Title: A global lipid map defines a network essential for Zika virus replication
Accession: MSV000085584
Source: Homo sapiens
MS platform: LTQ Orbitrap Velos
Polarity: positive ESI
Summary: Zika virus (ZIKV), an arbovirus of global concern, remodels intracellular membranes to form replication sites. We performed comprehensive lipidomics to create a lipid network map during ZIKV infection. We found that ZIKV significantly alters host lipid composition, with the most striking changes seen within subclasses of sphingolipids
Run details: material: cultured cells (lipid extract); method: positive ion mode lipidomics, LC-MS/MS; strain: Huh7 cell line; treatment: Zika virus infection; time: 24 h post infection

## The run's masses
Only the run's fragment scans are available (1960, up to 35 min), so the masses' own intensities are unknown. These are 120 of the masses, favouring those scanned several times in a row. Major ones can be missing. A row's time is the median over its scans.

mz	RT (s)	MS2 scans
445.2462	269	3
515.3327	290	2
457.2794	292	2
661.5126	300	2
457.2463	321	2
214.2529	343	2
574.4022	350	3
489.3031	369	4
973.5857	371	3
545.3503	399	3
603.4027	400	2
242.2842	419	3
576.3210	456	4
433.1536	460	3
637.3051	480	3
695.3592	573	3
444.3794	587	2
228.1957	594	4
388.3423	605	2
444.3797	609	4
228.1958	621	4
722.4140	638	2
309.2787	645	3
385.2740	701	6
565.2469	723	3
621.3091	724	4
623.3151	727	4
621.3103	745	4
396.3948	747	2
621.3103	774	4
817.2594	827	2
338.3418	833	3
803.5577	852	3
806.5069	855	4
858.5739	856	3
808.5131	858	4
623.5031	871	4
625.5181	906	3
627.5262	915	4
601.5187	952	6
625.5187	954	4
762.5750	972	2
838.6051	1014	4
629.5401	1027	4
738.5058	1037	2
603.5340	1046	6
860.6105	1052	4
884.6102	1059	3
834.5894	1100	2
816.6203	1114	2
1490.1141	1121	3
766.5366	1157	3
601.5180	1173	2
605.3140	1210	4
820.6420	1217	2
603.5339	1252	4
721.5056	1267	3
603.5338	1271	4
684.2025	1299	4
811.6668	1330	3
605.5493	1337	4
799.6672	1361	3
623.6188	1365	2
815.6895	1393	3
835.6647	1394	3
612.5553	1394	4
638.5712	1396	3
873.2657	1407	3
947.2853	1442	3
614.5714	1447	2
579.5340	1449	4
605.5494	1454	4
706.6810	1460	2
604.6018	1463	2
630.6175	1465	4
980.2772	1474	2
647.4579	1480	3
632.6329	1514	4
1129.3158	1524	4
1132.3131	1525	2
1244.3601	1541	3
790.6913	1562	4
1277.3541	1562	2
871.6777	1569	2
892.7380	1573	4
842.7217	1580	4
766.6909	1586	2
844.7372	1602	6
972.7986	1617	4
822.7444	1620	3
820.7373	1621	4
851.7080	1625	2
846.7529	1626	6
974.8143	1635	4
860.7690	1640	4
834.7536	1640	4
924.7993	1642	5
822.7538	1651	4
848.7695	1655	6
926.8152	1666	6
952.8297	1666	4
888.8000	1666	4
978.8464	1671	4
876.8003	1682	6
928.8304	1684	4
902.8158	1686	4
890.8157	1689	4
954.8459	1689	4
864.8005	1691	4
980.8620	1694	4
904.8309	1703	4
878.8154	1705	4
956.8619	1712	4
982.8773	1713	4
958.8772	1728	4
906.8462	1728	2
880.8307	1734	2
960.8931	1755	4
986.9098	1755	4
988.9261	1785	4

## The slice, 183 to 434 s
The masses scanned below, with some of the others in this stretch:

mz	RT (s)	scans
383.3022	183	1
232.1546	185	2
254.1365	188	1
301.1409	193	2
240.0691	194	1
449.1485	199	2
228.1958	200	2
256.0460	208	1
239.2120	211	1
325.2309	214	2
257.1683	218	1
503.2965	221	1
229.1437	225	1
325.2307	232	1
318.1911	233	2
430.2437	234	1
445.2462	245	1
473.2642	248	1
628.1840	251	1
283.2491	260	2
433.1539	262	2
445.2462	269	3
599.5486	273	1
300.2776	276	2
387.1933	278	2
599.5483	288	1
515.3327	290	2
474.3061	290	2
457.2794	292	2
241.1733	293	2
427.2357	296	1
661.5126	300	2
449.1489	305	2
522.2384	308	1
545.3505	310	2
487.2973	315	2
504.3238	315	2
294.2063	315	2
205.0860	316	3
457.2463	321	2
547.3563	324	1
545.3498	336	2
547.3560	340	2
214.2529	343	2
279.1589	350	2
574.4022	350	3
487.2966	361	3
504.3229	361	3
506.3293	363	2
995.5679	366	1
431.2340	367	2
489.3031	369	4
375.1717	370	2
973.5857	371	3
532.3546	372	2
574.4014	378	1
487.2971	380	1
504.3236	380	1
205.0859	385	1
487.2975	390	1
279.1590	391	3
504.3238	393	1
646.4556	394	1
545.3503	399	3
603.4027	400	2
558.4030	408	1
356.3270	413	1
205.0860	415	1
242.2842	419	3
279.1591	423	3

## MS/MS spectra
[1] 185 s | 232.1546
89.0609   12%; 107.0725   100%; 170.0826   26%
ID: Best ion formula, uncertain: C11H22NO4+. A better scan would help confirm this.
Assigned peaks: 107.0725 C7H9N+•

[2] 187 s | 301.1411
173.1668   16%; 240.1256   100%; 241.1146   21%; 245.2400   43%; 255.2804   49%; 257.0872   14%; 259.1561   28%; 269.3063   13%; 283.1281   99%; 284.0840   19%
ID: Best ion formula, uncertain: C16H22NaO4+. Another ion of the same compound would help confirm this. Much of the strong signal is not assigned to this ion.

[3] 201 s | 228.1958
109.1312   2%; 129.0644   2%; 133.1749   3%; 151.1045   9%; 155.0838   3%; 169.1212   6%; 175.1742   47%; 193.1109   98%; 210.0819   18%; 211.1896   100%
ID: Best ion formula, uncertain: C13H26NO2+. A better scan would help confirm this. Much of the strong signal is not assigned to this ion.

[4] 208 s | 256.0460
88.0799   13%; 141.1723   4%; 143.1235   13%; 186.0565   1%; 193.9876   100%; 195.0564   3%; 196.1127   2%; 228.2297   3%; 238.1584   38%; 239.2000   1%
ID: Ion formula C11H14NO2S2+; adduct and structure open. A better scan would help confirm this. Much of the strong signal is not assigned to this ion.

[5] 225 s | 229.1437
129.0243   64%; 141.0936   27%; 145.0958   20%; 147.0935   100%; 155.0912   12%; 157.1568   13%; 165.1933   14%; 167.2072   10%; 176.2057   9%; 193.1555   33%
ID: Best ion formula, uncertain: C12H21O4+. A better scan would help confirm this. Much of the strong signal is not assigned to this ion.

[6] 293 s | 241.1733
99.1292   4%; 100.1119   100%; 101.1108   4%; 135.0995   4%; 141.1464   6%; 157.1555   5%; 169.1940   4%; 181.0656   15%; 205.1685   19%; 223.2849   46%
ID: Tentatively N,N'-Dicyclohexylthiourea, S=C(NC1CCCCC1)NC1CCCCC1 (C13H24N2S, [M+H]+).
Assigned peaks: 100.1119 C6H14N+

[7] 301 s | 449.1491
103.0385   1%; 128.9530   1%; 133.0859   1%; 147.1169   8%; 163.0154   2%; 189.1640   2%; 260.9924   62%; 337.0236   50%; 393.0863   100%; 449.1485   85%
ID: Neutral losses: C4H8 to 393.0863. Fragments with one fitting formula: 147.1169 C11H15+. Candidate ion formulas, none certain: C20H25N4O6S+, score 0.16. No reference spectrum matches.

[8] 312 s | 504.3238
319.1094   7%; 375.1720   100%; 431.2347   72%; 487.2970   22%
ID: Best ion formula, uncertain: C29H47NO4P+.
Assigned peaks: 487.2970 C29H44O4P+ (NH3 lost) | 431.2347 C25H36O4P+ (C4H11N lost) | 375.1720 C21H28O4P+ | 319.1094 C17H20O4P+
Candidates for C29H43O4P [M+NH4]+, with the chance of each: 0.47 CC(C)(C)c1cc2c(c(C(C)(C)C)c1)OP(=O)(O)Oc1c(cc(C(C)(C)C)cc1C(C)(C)C)C2 | 0.53 not listed

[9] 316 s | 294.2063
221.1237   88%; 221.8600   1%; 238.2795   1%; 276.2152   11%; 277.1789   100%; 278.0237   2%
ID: Best ion formula, uncertain: C17H28NO3+.
Assigned peaks: 277.1789 C17H25O3+ (NH3 lost)

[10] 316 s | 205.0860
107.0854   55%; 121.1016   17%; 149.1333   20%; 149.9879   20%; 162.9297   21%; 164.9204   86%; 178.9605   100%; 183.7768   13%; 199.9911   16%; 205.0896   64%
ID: Reads as inorganic or metal-containing ion. A better scan would help confirm this.

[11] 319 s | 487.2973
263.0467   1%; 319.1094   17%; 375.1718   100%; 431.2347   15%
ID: Tentatively CC(C)(C)c1cc2c(c(C(C)(C)C)c1)OP(=O)(O)Oc1c(cc(C(C)(C)C)cc1C(C)(C)C)C2 (C29H43O4P, [M+H]+). Class: Organic phosphoric acids and derivatives.
Assigned peaks: 431.2347 C25H36O4P+ (C4H8 lost) | 375.1718 C21H28O4P+ | 319.1094 C17H20O4P+
Candidates for C29H43O4P [M+H]+, with the chance of each: 0.54 CC(C)(C)c1cc2c(c(C(C)(C)C)c1)OP(=O)(O)Oc1c(cc(C(C)(C)C)cc1C(C)(C)C)C2 | 0.04 CC(C)(C)c1ccc2c(C(C)(C)C)c1Cc1c(C(C)(C)C)ccc(c1C(C)(C)C)OP(=O)(O)O2 | 0.04 COP1(=O)Oc2c(cc(C(C)(C)C)cc2C(C)(C)C)-c2cc(C(C)(C)C)cc(C(C)(C)C)c2O1 | 0.04 CC(C)(C)c1cc2c(c(C(C)(C)C)c1)Cc1c(cc(C(C)(C)C)cc1C(C)(C)C)OP(=O)(O)O2 | 0.34 not listed

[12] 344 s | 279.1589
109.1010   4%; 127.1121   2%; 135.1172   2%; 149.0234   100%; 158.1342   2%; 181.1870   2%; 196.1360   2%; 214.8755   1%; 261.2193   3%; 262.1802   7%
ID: Ion C16H23O4+, likely [M+H]+ of C16H22O4; structure open. Class: Benzene and substituted derivatives.
Assigned peaks: 149.0234 C8H5O3+ | 109.1010 C8H13+

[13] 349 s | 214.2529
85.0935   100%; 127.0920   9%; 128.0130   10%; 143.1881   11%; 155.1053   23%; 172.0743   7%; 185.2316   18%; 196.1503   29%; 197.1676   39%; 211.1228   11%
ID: Best ion formula, uncertain: C14H32N+. Much of the strong signal is not assigned to this ion.

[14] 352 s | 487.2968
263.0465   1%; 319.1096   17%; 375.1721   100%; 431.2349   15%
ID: Tentatively CC(C)(C)c1cc2c(c(C(C)(C)C)c1)OP(=O)(O)Oc1c(cc(C(C)(C)C)cc1C(C)(C)C)C2 (C29H43O4P, [M+H]+).
Assigned peaks: 431.2349 C25H36O4P+ (C4H8 lost) | 375.1721 C21H28O4P+ | 319.1096 C17H20O4P+
Candidates for C29H43O4P [M+H]+, with the chance of each: 0.53 CC(C)(C)c1cc2c(c(C(C)(C)C)c1)OP(=O)(O)Oc1c(cc(C(C)(C)C)cc1C(C)(C)C)C2 | 0.04 CC(C)(C)c1ccc2c(C(C)(C)C)c1Cc1c(C(C)(C)C)ccc(c1C(C)(C)C)OP(=O)(O)O2 | 0.04 COP1(=O)Oc2c(cc(C(C)(C)C)cc2C(C)(C)C)-c2cc(C(C)(C)C)cc(C(C)(C)C)c2O1 | 0.04 CC(C)(C)c1cc2c(c(C(C)(C)C)c1)Cc1c(cc(C(C)(C)C)cc1C(C)(C)C)OP(=O)(O)O2 | 0.35 not listed

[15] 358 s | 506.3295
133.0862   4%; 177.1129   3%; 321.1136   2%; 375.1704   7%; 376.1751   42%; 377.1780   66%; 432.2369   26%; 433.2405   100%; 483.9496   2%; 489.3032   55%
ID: Neutral losses: NH3 to 489.3032. Candidate ion formulas, none certain: C29H48NO4S+, score 0.53; C23H49NNaO9+, score 0.47. If C29H48NO4S+: fragment formulas: 489.3032 C29H45O4S+, 433.2405 C25H37O4S+, 377.1780 C21H29O4S+. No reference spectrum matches.

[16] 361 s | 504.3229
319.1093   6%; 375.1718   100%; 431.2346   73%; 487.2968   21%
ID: Best ion formula, uncertain: C29H47NO4P+.
Assigned peaks: 487.2968 C29H44O4P+ (NH3 lost) | 431.2346 C25H36O4P+ (C4H11N lost) | 375.1718 C21H28O4P+ | 319.1093 C17H20O4P+
Candidates for C29H43O4P [M+NH4]+, with the chance of each: 0.47 CC(C)(C)c1cc2c(c(C(C)(C)C)c1)OP(=O)(O)Oc1c(cc(C(C)(C)C)cc1C(C)(C)C)C2 | 0.53 not listed

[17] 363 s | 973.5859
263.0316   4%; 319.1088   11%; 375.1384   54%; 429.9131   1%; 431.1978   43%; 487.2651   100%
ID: Best ion formula, uncertain: C58H87O8P2+. A better scan would help confirm this.
Assigned peaks: 487.2651 C35H35O2+ | 375.1384 C27H19O2+ | 319.1088 C17H20O4P+

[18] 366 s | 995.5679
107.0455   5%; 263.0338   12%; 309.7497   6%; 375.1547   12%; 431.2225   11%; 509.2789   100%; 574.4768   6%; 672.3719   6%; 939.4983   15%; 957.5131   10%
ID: Ion C58H86NaO8P2+, likely [2M+Na]+ of C29H43O4P; structure open. Another ion of the same compound would help confirm this.

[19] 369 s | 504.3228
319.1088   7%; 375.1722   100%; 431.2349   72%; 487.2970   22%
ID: Best ion formula, uncertain: C29H47NO4P+.
Assigned peaks: 487.2970 C29H44O4P+ (NH3 lost) | 431.2349 C25H36O4P+ (C4H11N lost) | 375.1722 C21H28O4P+ | 319.1088 C17H20O4P+
Candidates for C29H43O4P [M+NH4]+, with the chance of each: 0.47 CC(C)(C)c1cc2c(c(C(C)(C)C)c1)OP(=O)(O)Oc1c(cc(C(C)(C)C)cc1C(C)(C)C)C2 | 0.53 not listed

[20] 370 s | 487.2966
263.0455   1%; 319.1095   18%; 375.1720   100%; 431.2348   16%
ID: Tentatively CC(C)(C)c1cc2c(c(C(C)(C)C)c1)OP(=O)(O)Oc1c(cc(C(C)(C)C)cc1C(C)(C)C)C2 (C29H43O4P, [M+H]+). Class: Organic phosphoric acids and derivatives.
Assigned peaks: 431.2348 C25H36O4P+ (C4H8 lost) | 375.1720 C21H28O4P+ | 319.1095 C17H20O4P+
Candidates for C29H43O4P [M+H]+, with the chance of each: 0.54 CC(C)(C)c1cc2c(c(C(C)(C)C)c1)OP(=O)(O)Oc1c(cc(C(C)(C)C)cc1C(C)(C)C)C2 | 0.04 CC(C)(C)c1ccc2c(C(C)(C)C)c1Cc1c(C(C)(C)C)ccc(c1C(C)(C)C)OP(=O)(O)O2 | 0.04 COP1(=O)Oc2c(cc(C(C)(C)C)cc2C(C)(C)C)-c2cc(C(C)(C)C)cc(C(C)(C)C)c2O1 | 0.04 CC(C)(C)c1cc2c(c(C(C)(C)C)c1)Cc1c(cc(C(C)(C)C)cc1C(C)(C)C)OP(=O)(O)O2 | 0.34 not listed

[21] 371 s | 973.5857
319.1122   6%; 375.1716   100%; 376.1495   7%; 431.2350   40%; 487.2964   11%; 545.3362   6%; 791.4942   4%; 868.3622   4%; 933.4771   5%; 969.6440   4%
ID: Best ion formula, uncertain: C58H87O8P2+. A better scan would help confirm this.
Assigned peaks: 545.3362 C25H55O8P2+ | 375.1716 C21H28O4P+ | 319.1122 C24H15O+

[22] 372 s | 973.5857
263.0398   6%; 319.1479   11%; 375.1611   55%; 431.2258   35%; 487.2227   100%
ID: Best ion formula, uncertain: C58H87O8P2+. A better scan would help confirm this.

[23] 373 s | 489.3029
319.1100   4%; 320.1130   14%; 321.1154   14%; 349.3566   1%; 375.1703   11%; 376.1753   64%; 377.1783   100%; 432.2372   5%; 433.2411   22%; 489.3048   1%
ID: Best ion formula, uncertain: C29H44O4P+. What was isolated is the M+2 isotope of that ion.

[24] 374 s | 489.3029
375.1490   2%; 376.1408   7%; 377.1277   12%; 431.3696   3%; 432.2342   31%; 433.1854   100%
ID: Best ion formula, uncertain: C29H44O4P+. What was isolated is the M+2 isotope of that ion.

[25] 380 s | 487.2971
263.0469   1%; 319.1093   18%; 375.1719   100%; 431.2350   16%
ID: Tentatively CC(C)(C)c1cc2c(c(C(C)(C)C)c1)OP(=O)(O)Oc1c(cc(C(C)(C)C)cc1C(C)(C)C)C2 (C29H43O4P, [M+H]+).
Assigned peaks: 431.2350 C25H36O4P+ (C4H8 lost) | 375.1719 C21H28O4P+ | 319.1093 C17H20O4P+
Candidates for C29H43O4P [M+H]+, with the chance of each: 0.54 CC(C)(C)c1cc2c(c(C(C)(C)C)c1)OP(=O)(O)Oc1c(cc(C(C)(C)C)cc1C(C)(C)C)C2 | 0.04 CC(C)(C)c1ccc2c(C(C)(C)C)c1Cc1c(C(C)(C)C)ccc(c1C(C)(C)C)OP(=O)(O)O2 | 0.04 COP1(=O)Oc2c(cc(C(C)(C)C)cc2C(C)(C)C)-c2cc(C(C)(C)C)cc(C(C)(C)C)c2O1 | 0.04 CC(C)(C)c1cc2c(c(C(C)(C)C)c1)Cc1c(cc(C(C)(C)C)cc1C(C)(C)C)OP(=O)(O)O2 | 0.34 not listed

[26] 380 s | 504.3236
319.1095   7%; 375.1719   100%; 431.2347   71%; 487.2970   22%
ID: Best ion formula, uncertain: C29H47NO4P+.
Assigned peaks: 487.2970 C29H44O4P+ (NH3 lost) | 431.2347 C25H36O4P+ (C4H11N lost) | 375.1719 C21H28O4P+ | 319.1095 C17H20O4P+
Candidates for C29H43O4P [M+NH4]+, with the chance of each: 0.47 CC(C)(C)c1cc2c(c(C(C)(C)C)c1)OP(=O)(O)Oc1c(cc(C(C)(C)C)cc1C(C)(C)C)C2 | 0.53 not listed

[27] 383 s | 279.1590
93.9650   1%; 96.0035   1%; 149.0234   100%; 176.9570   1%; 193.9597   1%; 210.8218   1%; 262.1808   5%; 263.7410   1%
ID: Ion C16H23O4+, likely [M+H]+ of C16H22O4; structure open.
Assigned peaks: 149.0234 C8H5O3+
Candidates for C16H22O4 [M+H]+, with the chance of each: 0.29 Dibutyl phthalate, CCCCOC(=O)c1ccccc1C(=O)OCCCC | 0.08 Diisobutyl phthalate, CC(C)COC(=O)c1ccccc1C(=O)OCC(C)C | 0.06 Octyl hydrogen phthalate, CCCCCCCCOC(=O)c1ccccc1C(=O)O | 0.57 not listed

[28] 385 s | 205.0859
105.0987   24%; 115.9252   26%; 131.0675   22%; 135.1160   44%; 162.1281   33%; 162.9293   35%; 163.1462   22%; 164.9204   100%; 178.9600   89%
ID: Reads as inorganic or metal-containing ion.

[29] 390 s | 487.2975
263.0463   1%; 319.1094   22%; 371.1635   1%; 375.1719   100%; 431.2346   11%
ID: Tentatively CC(C)(C)c1cc2c(c(C(C)(C)C)c1)OP(=O)(O)Oc1c(cc(C(C)(C)C)cc1C(C)(C)C)C2 (C29H43O4P, [M+H]+).
Assigned peaks: 431.2346 C25H36O4P+ (C4H8 lost) | 375.1719 C21H28O4P+ | 319.1094 C17H20O4P+
Candidates for C29H43O4P [M+H]+, with the chance of each: 0.54 CC(C)(C)c1cc2c(c(C(C)(C)C)c1)OP(=O)(O)Oc1c(cc(C(C)(C)C)cc1C(C)(C)C)C2 | 0.04 CC(C)(C)c1ccc2c(C(C)(C)C)c1Cc1c(C(C)(C)C)ccc(c1C(C)(C)C)OP(=O)(O)O2 | 0.04 COP1(=O)Oc2c(cc(C(C)(C)C)cc2C(C)(C)C)-c2cc(C(C)(C)C)cc(C(C)(C)C)c2O1 | 0.04 CC(C)(C)c1cc2c(c(C(C)(C)C)c1)Cc1c(cc(C(C)(C)C)cc1C(C)(C)C)OP(=O)(O)O2 | 0.34 not listed

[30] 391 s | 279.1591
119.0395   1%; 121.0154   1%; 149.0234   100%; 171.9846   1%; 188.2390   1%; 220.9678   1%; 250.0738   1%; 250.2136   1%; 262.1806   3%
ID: Ion C16H23O4+, likely [M+H]+ of C16H22O4; structure open. Class: Benzene and substituted derivatives.
Assigned peaks: 149.0234 C8H5O3+

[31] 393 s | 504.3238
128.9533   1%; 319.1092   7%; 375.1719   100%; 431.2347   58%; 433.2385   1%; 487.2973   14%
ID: Best ion formula, uncertain: C29H47NO4P+.
Assigned peaks: 487.2973 C29H44O4P+ (NH3 lost) | 431.2347 C25H36O4P+ (C4H11N lost) | 375.1719 C21H28O4P+ | 319.1092 C17H20O4P+
Candidates for C29H43O4P [M+NH4]+, with the chance of each: 0.47 CC(C)(C)c1cc2c(c(C(C)(C)C)c1)OP(=O)(O)Oc1c(cc(C(C)(C)C)cc1C(C)(C)C)C2 | 0.53 not listed

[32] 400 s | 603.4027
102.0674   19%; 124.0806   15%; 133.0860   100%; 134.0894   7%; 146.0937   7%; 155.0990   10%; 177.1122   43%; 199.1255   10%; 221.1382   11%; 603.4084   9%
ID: Fragments with one fitting formula: 133.0860 C6H13O3+. Possible markers: 133.0860 (polyethylene glycol unit). No formula scored well. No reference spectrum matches.

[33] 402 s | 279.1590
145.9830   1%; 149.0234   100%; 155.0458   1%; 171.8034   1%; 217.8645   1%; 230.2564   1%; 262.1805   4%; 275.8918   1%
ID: Ion C16H23O4+, likely [M+H]+ of C16H22O4; structure open. Class: Benzene and substituted derivatives.
Assigned peaks: 149.0234 C8H5O3+
Candidates for C16H22O4 [M+H]+, with the chance of each: 0.29 Dibutyl phthalate, CCCCOC(=O)c1ccccc1C(=O)OCCCC | 0.08 Diisobutyl phthalate, CC(C)COC(=O)c1ccccc1C(=O)OCC(C)C | 0.05 Octyl hydrogen phthalate, CCCCCCCCOC(=O)c1ccccc1C(=O)O | 0.58 not listed

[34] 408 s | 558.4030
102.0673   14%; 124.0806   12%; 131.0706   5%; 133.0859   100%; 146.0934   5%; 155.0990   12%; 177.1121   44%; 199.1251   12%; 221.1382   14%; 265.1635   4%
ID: Fragments with one fitting formula: 133.0859 C6H13O3+, 131.0706 C6H11O3+. Possible markers: 133.0859 (polyethylene glycol unit). No formula scored well. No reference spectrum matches.

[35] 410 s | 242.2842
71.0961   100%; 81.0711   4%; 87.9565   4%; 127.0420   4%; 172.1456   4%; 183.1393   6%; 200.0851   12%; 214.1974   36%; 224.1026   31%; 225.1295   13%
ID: Best ion formula, uncertain: C16H36N+. Much of the strong signal is not assigned to this ion.

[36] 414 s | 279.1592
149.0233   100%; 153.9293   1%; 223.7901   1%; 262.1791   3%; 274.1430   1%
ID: Ion C16H23O4+, likely [M+H]+ of C16H22O4; structure open. Class: Benzene and substituted derivatives.
Assigned peaks: 149.0233 C8H5O3+
Candidates for C16H22O4 [M+H]+, with the chance of each: 0.27 Dibutyl phthalate, CCCCOC(=O)c1ccccc1C(=O)OCCCC | 0.06 Diisobutyl phthalate, CC(C)COC(=O)c1ccccc1C(=O)OCC(C)C | 0.06 Octyl hydrogen phthalate, CCCCCCCCOC(=O)c1ccccc1C(=O)O | 0.61 not listed

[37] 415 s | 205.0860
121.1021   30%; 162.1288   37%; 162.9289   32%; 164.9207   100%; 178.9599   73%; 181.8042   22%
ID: Reads as inorganic or metal-containing ion.

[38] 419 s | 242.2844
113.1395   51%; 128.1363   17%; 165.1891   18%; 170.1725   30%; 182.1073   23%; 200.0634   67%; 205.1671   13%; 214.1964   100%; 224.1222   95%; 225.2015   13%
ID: Best ion formula, uncertain: C16H36N+.

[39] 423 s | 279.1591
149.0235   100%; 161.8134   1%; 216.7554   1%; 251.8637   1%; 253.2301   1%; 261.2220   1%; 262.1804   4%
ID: Ion C16H23O4+, likely [M+H]+ of C16H22O4; structure open.
Assigned peaks: 149.0235 C8H5O3+

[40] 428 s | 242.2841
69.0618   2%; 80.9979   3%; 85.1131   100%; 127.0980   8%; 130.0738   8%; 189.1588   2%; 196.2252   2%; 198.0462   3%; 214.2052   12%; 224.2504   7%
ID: Best ion formula, uncertain: C16H36N+.

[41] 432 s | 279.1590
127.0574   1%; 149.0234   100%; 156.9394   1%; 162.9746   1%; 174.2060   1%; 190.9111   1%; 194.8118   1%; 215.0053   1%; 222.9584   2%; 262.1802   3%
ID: Ion C16H23O4+, likely [M+H]+ of C16H22O4; structure open.
Assigned peaks: 149.0234 C8H5O3+
Candidates for C16H22O4 [M+H]+, with the chance of each: 0.29 Dibutyl phthalate, CCCCOC(=O)c1ccccc1C(=O)OCCCC | 0.08 Diisobutyl phthalate, CC(C)COC(=O)c1ccccc1C(=O)OCC(C)C | 0.06 Octyl hydrogen phthalate, CCCCCCCCOC(=O)c1ccccc1C(=O)O | 0.05 MEHP, CCCCC(CC)COC(=O)c1ccccc1C(=O)O | 0.52 not listed

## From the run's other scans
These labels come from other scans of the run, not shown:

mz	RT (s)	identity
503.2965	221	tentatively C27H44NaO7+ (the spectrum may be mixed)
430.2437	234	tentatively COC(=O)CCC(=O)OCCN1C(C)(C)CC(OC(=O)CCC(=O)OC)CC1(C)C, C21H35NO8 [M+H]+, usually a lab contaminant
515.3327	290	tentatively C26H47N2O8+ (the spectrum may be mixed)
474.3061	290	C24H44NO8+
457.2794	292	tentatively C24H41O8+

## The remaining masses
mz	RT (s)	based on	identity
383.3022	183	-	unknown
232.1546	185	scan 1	tentatively C11H22NO4+
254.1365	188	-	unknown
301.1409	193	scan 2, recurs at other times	tentatively C16H22NaO4+ (the spectrum may be mixed) (perhaps background, or a peak's tail)
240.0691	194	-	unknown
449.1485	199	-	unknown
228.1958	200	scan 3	tentatively C13H26NO2+ (the spectrum may be mixed)
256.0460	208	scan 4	probably C11H14NO2S2+ (the spectrum may be mixed)
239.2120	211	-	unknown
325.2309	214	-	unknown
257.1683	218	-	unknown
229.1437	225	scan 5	tentatively C12H21O4+ (the spectrum may be mixed)
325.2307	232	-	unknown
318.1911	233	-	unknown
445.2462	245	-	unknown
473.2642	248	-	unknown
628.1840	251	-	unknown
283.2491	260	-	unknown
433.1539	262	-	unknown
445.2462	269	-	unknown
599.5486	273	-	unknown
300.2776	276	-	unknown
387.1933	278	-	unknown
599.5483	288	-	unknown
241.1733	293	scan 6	tentatively N,N'-Dicyclohexylthiourea, C13H24N2S [M+H]+, usually a lab contaminant
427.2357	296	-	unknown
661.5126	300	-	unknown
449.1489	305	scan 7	unknown
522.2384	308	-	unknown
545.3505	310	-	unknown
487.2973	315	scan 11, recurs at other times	tentatively CC(C)(C)c1cc2c(c(C(C)(C)C)c1)OP(=O)(O)Oc1c(cc(C(C)(C)C)cc1C(C)(C)C)C2, C29H43O4P [M+H]+, usually a lab contaminant (perhaps background, or a peak's tail)
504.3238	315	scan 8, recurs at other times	tentatively C29H47NO4P+ (perhaps background, or a peak's tail)
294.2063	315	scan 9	tentatively C17H28NO3+
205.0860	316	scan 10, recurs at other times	probably an inorganic or metal-containing ion (perhaps background, or a peak's tail)
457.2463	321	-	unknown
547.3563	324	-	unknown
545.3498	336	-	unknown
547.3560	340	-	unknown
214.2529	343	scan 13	tentatively C14H32N+ (the spectrum may be mixed)
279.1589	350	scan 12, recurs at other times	probably C16H22O4 [M+H]+ (perhaps background, or a peak's tail)
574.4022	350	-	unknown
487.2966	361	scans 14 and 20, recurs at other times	tentatively CC(C)(C)c1cc2c(c(C(C)(C)C)c1)OP(=O)(O)Oc1c(cc(C(C)(C)C)cc1C(C)(C)C)C2, C29H43O4P [M+H]+, usually a lab contaminant (perhaps background, or a peak's tail)
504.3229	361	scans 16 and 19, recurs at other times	tentatively C29H47NO4P+ (perhaps background, or a peak's tail)
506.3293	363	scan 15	unknown
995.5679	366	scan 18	probably C29H43O4P [2M+Na]+
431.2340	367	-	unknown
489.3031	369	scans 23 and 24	perhaps an isotope peak of C29H44O4P+
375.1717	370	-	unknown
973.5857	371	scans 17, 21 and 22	tentatively C58H87O8P2+
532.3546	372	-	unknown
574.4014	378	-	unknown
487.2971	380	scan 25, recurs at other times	tentatively CC(C)(C)c1cc2c(c(C(C)(C)C)c1)OP(=O)(O)Oc1c(cc(C(C)(C)C)cc1C(C)(C)C)C2, C29H43O4P [M+H]+, usually a lab contaminant (perhaps background, or a peak's tail)
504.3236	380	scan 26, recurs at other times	tentatively C29H47NO4P+ (perhaps background, or a peak's tail)
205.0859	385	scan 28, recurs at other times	probably an inorganic or metal-containing ion (perhaps background, or a peak's tail)
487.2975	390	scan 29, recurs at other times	tentatively CC(C)(C)c1cc2c(c(C(C)(C)C)c1)OP(=O)(O)Oc1c(cc(C(C)(C)C)cc1C(C)(C)C)C2, C29H43O4P [M+H]+, usually a lab contaminant (perhaps background, or a peak's tail)
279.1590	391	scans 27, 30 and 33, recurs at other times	probably C16H22O4 [M+H]+ (perhaps background, or a peak's tail)
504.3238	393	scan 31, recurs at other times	tentatively C29H47NO4P+ (perhaps background, or a peak's tail)
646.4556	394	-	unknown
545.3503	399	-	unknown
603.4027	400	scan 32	unknown
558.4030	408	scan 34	unknown
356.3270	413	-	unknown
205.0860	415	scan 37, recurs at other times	probably an inorganic or metal-containing ion (perhaps background, or a peak's tail)
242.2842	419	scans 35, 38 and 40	tentatively C16H36N+ (the spectrum may be mixed)
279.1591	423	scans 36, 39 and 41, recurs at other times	probably C16H22O4 [M+H]+ (perhaps background, or a peak's tail)